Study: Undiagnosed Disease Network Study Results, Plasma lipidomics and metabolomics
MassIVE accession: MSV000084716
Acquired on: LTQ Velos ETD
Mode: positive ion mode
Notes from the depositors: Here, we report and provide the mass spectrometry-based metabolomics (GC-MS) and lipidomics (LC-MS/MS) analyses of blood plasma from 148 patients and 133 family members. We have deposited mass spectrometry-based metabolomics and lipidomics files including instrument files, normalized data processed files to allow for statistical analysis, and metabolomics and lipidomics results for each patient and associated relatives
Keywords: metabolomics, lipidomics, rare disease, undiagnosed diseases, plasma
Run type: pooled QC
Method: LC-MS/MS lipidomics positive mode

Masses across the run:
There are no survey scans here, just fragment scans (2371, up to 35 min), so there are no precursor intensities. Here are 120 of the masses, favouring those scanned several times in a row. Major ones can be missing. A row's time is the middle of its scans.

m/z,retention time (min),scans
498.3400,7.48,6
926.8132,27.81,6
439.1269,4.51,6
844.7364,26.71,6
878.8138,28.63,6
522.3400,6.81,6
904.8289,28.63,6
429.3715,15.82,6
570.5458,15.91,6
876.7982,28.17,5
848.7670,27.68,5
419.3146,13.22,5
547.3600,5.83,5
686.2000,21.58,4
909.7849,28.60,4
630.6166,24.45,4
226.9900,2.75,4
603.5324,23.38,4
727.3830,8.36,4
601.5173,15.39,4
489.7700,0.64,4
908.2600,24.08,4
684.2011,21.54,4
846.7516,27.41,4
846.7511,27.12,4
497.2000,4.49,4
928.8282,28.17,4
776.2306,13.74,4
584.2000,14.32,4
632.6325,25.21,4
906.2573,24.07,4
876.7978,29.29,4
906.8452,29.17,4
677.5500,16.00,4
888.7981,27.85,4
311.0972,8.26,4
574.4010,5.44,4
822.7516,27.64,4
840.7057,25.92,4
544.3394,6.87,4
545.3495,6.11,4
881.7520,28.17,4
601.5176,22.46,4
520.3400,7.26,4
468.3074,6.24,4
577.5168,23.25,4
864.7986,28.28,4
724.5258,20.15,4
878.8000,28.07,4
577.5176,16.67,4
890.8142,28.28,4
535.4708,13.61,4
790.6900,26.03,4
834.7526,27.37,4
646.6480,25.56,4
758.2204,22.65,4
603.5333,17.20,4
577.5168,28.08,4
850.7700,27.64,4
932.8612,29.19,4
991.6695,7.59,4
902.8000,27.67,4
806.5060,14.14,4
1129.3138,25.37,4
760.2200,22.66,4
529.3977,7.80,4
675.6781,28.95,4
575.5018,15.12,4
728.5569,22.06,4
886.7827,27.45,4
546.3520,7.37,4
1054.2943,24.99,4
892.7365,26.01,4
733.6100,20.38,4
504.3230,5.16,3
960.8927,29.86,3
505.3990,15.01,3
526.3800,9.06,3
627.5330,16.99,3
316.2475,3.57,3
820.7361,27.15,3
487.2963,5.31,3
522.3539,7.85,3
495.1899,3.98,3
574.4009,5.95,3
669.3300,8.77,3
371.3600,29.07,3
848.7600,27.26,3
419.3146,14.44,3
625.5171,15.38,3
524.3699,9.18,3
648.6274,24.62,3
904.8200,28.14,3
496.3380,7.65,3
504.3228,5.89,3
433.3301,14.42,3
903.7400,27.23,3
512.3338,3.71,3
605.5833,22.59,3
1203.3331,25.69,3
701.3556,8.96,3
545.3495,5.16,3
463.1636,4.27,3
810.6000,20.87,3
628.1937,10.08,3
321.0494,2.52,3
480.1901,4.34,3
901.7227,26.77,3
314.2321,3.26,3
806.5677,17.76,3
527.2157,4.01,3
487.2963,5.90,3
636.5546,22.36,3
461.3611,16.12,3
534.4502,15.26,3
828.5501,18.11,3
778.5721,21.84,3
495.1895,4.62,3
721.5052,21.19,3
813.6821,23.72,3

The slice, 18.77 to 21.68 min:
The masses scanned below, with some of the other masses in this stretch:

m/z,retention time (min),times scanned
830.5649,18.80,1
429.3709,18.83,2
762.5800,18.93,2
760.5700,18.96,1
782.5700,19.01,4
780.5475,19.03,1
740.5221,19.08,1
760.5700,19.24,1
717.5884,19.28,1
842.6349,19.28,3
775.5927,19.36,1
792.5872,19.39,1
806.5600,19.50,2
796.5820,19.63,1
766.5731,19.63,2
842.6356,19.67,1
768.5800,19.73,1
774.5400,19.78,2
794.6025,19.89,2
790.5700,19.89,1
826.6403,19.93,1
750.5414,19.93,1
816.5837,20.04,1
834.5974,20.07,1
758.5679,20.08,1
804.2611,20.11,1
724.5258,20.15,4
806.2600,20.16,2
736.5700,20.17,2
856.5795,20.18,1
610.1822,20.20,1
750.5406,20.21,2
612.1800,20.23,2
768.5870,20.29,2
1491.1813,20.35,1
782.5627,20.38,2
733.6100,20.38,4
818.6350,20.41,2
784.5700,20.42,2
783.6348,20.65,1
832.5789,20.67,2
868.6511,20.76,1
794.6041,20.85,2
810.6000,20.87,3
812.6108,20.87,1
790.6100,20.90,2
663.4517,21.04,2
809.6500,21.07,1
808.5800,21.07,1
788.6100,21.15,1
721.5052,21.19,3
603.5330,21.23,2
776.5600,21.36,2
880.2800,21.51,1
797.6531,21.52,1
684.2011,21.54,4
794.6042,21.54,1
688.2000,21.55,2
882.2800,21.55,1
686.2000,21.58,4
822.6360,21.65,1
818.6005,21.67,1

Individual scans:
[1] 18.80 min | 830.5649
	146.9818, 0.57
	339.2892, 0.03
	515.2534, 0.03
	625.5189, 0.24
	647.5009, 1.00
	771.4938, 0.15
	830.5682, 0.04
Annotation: Likely formula C46H82NO8P ([M+Na]+, ion C46H82NNaO8P+). (p = 0.78). Class: Glycerophospholipids.
Annotated peaks: 830.5682: C46H82NNaO8P+ (precursor) | 771.4938: C43H73NaO8P+ loss of C3H9N | 625.5189: C41H69O4+ | 146.9818: C2H5NaO4P+

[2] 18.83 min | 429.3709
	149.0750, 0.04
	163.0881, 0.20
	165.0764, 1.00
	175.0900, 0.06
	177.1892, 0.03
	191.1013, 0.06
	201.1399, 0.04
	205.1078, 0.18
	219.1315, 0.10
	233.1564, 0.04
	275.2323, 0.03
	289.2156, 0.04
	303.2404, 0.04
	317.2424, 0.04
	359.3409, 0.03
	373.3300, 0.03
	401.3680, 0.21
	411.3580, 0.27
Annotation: The ion is C29H49O2+. A better scan would help confirm this. Much of the strong signal is not assigned to this ion.

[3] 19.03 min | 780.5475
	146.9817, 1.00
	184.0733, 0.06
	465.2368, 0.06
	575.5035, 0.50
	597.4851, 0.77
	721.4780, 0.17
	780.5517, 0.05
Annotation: Likely formula C42H80NO8P ([M+Na]+, ion C42H80NNaO8P+). (p = 0.83). Class: Glycerophospholipids.
Annotated peaks: 780.5517: C42H80NNaO8P+ (precursor) | 721.4780: C39H71NaO8P+ loss of C3H9N | 575.5035: C37H67O4+ | 465.2368: C23H39NaO6P+ | 146.9817: C2H5NaO4P+

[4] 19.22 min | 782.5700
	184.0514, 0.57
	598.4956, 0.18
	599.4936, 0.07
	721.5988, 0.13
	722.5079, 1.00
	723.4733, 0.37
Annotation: Tentative composition C44H81NO8P+. A better scan would help confirm this.

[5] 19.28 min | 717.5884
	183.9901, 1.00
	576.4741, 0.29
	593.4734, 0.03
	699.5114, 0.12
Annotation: The ion is C40H82N2O6P+. A better scan would help confirm this. Much of the strong signal is not assigned to this ion.

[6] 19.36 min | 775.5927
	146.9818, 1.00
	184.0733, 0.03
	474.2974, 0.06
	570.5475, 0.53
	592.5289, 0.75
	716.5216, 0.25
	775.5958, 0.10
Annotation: Tentative composition C42H84N2O8P+. (p = 0.80). Class: Glycerophospholipids. A better scan would help confirm this.
Annotated peaks: 775.5958: C42H84N2O8P+ (precursor) | 716.5216: C39H75NO8P+ loss of C3H9N | 592.5289: C37H70NO4+ loss of C5H14NO4P | 474.2974: C24H45NO6P+

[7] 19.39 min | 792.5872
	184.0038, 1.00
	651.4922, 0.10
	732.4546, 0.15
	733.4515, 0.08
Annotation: Tentative composition C46H83NO7P+.

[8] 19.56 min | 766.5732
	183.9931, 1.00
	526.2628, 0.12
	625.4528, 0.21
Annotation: Tentative composition C44H81NO7P+. A better scan would help confirm this.

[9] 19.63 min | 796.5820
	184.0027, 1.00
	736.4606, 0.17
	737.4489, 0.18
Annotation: Tentative composition C45H83NO8P+. (p = 0.72)

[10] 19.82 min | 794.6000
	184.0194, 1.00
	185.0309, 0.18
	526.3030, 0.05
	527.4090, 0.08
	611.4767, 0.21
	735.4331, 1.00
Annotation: The ion is C46H85NO7P+. A better scan would help confirm this. Much of the strong signal is not assigned to this ion.

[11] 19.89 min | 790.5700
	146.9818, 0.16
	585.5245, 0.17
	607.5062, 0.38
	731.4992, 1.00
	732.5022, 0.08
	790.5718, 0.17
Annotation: Likely formula C44H82NO7P ([M+Na]+, ion C44H82NNaO7P+). (p = 0.74). Class: Glycerophospholipids.
Annotated peaks: 790.5718: C44H82NNaO7P+ (precursor) | 731.4992: C41H73NaO7P+ loss of C3H9N | 585.5245: C39H69O3+ | 146.9818: C2H5NaO4P+

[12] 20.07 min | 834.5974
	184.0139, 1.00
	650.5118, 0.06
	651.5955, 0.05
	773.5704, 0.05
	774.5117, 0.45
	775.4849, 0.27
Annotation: Tentative composition C48H85NO8P+. A better scan would help confirm this. (p = 0.72)

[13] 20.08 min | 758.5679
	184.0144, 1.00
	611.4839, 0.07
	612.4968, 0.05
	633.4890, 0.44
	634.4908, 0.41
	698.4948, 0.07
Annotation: Tentative composition C42H81NO8P+. (p = 0.80) Class: Glycerophospholipids. A better scan would help confirm this.

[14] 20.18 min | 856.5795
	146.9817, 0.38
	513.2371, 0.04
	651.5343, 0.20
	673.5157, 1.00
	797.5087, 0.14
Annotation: Tentatively the lipid PC 40:6 (C48H84NO8P, [M+Na]+). (p = 0.61).
Annotated peaks: 797.5087: C45H75NaO8P+ loss of C3H9N | 651.5343: C43H71O4+ | 513.2371: C27H39NaO6P+ | 146.9817: C2H5NaO4P+

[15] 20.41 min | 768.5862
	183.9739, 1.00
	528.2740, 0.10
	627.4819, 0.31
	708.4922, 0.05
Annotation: Tentative composition C44H83NO7P+. A better scan would help confirm this. Much of the strong signal is not assigned to this ion.

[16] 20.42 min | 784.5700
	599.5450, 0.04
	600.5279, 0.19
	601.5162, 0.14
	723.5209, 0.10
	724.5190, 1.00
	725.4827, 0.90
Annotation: Tentative composition C42H82NNaO8P+. What was isolated is the M+2 isotope of that ion.

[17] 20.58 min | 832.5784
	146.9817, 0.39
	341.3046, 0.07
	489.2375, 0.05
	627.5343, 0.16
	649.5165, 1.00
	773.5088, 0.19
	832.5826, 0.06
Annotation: Tentatively the lipid PC 38:4 (C46H84NO8P, [M+Na]+). (p = 0.50).
Annotated peaks: 832.5826: C46H84NNaO8P+ (precursor) | 773.5088: C43H75NaO8P+ loss of C3H9N | 627.5343: C41H71O4+ | 489.2375: C25H39NaO6P+ | 341.3046: C21H41O3+ | 146.9817: C2H5NaO4P+

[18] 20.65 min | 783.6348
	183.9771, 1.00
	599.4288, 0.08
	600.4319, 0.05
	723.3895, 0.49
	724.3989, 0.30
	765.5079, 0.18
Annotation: Tentative composition C45H88N2O6P+. A better scan would help confirm this. Much of the strong signal is not assigned to this ion.

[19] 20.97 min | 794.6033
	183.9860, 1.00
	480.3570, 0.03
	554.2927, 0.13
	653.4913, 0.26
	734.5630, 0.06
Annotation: Tentative composition C46H85NO7P+. A better scan would help confirm this.

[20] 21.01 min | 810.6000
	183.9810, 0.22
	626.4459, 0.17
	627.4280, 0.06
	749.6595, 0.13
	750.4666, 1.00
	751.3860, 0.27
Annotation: Tentative composition C46H85NO8P+. A better scan would help confirm this. Much of the strong signal is not assigned to this ion.

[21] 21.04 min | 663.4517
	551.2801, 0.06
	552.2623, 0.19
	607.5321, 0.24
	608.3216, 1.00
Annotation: The ion is C42H64O4P+. A better scan would help confirm this. Much of the strong signal is not assigned to this ion.

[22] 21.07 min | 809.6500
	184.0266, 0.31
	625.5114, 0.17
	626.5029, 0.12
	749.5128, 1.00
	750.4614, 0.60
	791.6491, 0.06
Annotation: Tentative composition C47H90N2O6P+. A better scan would help confirm this. Much of the strong signal is not assigned to this ion.

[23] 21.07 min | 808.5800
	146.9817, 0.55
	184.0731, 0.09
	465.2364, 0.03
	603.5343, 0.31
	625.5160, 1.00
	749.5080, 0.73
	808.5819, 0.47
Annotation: Tentative composition C44H84NNaO8P+. (p = 0.64). Class: Glycerophospholipids.
Annotated peaks: 808.5819: C44H84NNaO8P+ (precursor) | 749.5080: C41H75NaO8P+ loss of C3H9N | 603.5343: C39H71O4+ | 146.9817: C2H5NaO4P+

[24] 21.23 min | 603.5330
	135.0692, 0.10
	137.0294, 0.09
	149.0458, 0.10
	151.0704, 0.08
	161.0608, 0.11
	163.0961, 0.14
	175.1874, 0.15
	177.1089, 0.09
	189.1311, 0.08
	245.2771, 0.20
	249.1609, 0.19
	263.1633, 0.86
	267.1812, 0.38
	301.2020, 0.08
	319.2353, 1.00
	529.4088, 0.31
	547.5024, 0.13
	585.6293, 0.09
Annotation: Tentative composition C39H71O4+. Much of the strong signal is not assigned to this ion.

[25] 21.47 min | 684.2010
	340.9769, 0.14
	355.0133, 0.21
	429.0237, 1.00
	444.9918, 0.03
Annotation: Likely siloxane background ion. A better scan would help confirm this. (p = 0.93)

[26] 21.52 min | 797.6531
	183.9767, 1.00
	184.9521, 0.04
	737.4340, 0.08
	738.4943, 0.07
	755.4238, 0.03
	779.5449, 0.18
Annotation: Tentative composition C46H90N2O6P+. A better scan would help confirm this.

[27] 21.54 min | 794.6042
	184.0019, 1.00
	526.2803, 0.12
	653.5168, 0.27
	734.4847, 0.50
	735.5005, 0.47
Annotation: Tentative composition C46H85NO7P+. A better scan would help confirm this.

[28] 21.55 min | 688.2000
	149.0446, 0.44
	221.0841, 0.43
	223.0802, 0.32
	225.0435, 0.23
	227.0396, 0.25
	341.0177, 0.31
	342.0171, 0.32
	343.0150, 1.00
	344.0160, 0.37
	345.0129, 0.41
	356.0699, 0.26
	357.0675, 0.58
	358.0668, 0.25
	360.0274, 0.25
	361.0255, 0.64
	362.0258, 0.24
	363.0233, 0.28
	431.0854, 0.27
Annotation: Low-mass fragments fit 149.0446 C5H9O5+.

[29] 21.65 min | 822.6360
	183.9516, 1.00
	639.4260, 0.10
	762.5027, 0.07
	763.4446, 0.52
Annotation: Tentative composition C48H89NO7P+. A better scan would help confirm this. Much of the strong signal is not assigned to this ion.

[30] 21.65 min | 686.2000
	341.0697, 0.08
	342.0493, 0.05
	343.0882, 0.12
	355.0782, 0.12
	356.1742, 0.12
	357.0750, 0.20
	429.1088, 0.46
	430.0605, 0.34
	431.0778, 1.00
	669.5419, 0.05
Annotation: Likely siloxane background ion. A better scan would help confirm this. (p = 0.93)

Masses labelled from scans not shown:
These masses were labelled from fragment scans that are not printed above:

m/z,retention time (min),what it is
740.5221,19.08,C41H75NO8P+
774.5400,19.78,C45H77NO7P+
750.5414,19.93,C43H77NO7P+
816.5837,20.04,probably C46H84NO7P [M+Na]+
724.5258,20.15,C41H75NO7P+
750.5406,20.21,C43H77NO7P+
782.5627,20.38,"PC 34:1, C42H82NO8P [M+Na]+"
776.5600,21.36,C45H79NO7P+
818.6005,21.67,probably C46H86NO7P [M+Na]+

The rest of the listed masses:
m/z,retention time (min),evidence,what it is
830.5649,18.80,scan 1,probably C46H82NO8P [M+Na]+
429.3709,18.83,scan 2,probably C29H49O2+ (the spectrum may be mixed)
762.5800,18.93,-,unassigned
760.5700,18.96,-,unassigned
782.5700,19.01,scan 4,tentatively C44H81NO8P+
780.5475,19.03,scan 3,probably C42H80NO8P [M+Na]+
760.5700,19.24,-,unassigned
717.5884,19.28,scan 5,probably C40H82N2O6P+ (the spectrum may be mixed)
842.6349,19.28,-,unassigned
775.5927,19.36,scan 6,tentatively C42H84N2O8P+
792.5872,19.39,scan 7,tentatively C46H83NO7P+
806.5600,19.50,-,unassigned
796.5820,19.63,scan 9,tentatively C45H83NO8P+
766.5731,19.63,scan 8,tentatively C44H81NO7P+
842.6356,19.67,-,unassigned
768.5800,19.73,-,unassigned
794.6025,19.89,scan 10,probably C46H85NO7P+ (the spectrum may be mixed)
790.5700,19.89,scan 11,probably C44H82NO7P [M+Na]+
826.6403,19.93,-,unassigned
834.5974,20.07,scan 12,tentatively C48H85NO8P+
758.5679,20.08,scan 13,tentatively C42H81NO8P+
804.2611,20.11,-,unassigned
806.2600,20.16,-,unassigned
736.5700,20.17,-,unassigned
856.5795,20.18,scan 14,"tentatively PC 40:6, C48H84NO8P [M+Na]+"
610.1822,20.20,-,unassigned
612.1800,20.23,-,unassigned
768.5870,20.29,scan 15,tentatively C44H83NO7P+ (the spectrum may be mixed)
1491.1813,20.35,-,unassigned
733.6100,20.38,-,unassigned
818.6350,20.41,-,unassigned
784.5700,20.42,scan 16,perhaps an isotope peak of C42H82NNaO8P+
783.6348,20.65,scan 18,tentatively C45H88N2O6P+ (the spectrum may be mixed)
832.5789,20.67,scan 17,"tentatively PC 38:4, C46H84NO8P [M+Na]+"
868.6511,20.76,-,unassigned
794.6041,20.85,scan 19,tentatively C46H85NO7P+
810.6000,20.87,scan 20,tentatively C46H85NO8P+ (the spectrum may be mixed)
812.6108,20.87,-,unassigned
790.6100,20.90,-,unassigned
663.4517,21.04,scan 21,probably C42H64O4P+ (the spectrum may be mixed)
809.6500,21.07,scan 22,tentatively C47H90N2O6P+ (the spectrum may be mixed)
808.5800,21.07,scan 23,tentatively C44H84NNaO8P+
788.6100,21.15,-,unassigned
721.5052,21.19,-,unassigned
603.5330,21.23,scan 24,tentatively C39H71O4+ (the spectrum may be mixed)
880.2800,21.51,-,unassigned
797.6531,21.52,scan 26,tentatively C46H90N2O6P+
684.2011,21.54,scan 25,probably a siloxane background ion
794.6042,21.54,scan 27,tentatively C46H85NO7P+
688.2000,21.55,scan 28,unassigned
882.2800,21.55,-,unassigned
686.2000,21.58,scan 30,probably a siloxane background ion
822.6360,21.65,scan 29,tentatively C48H89NO7P+ (the spectrum may be mixed)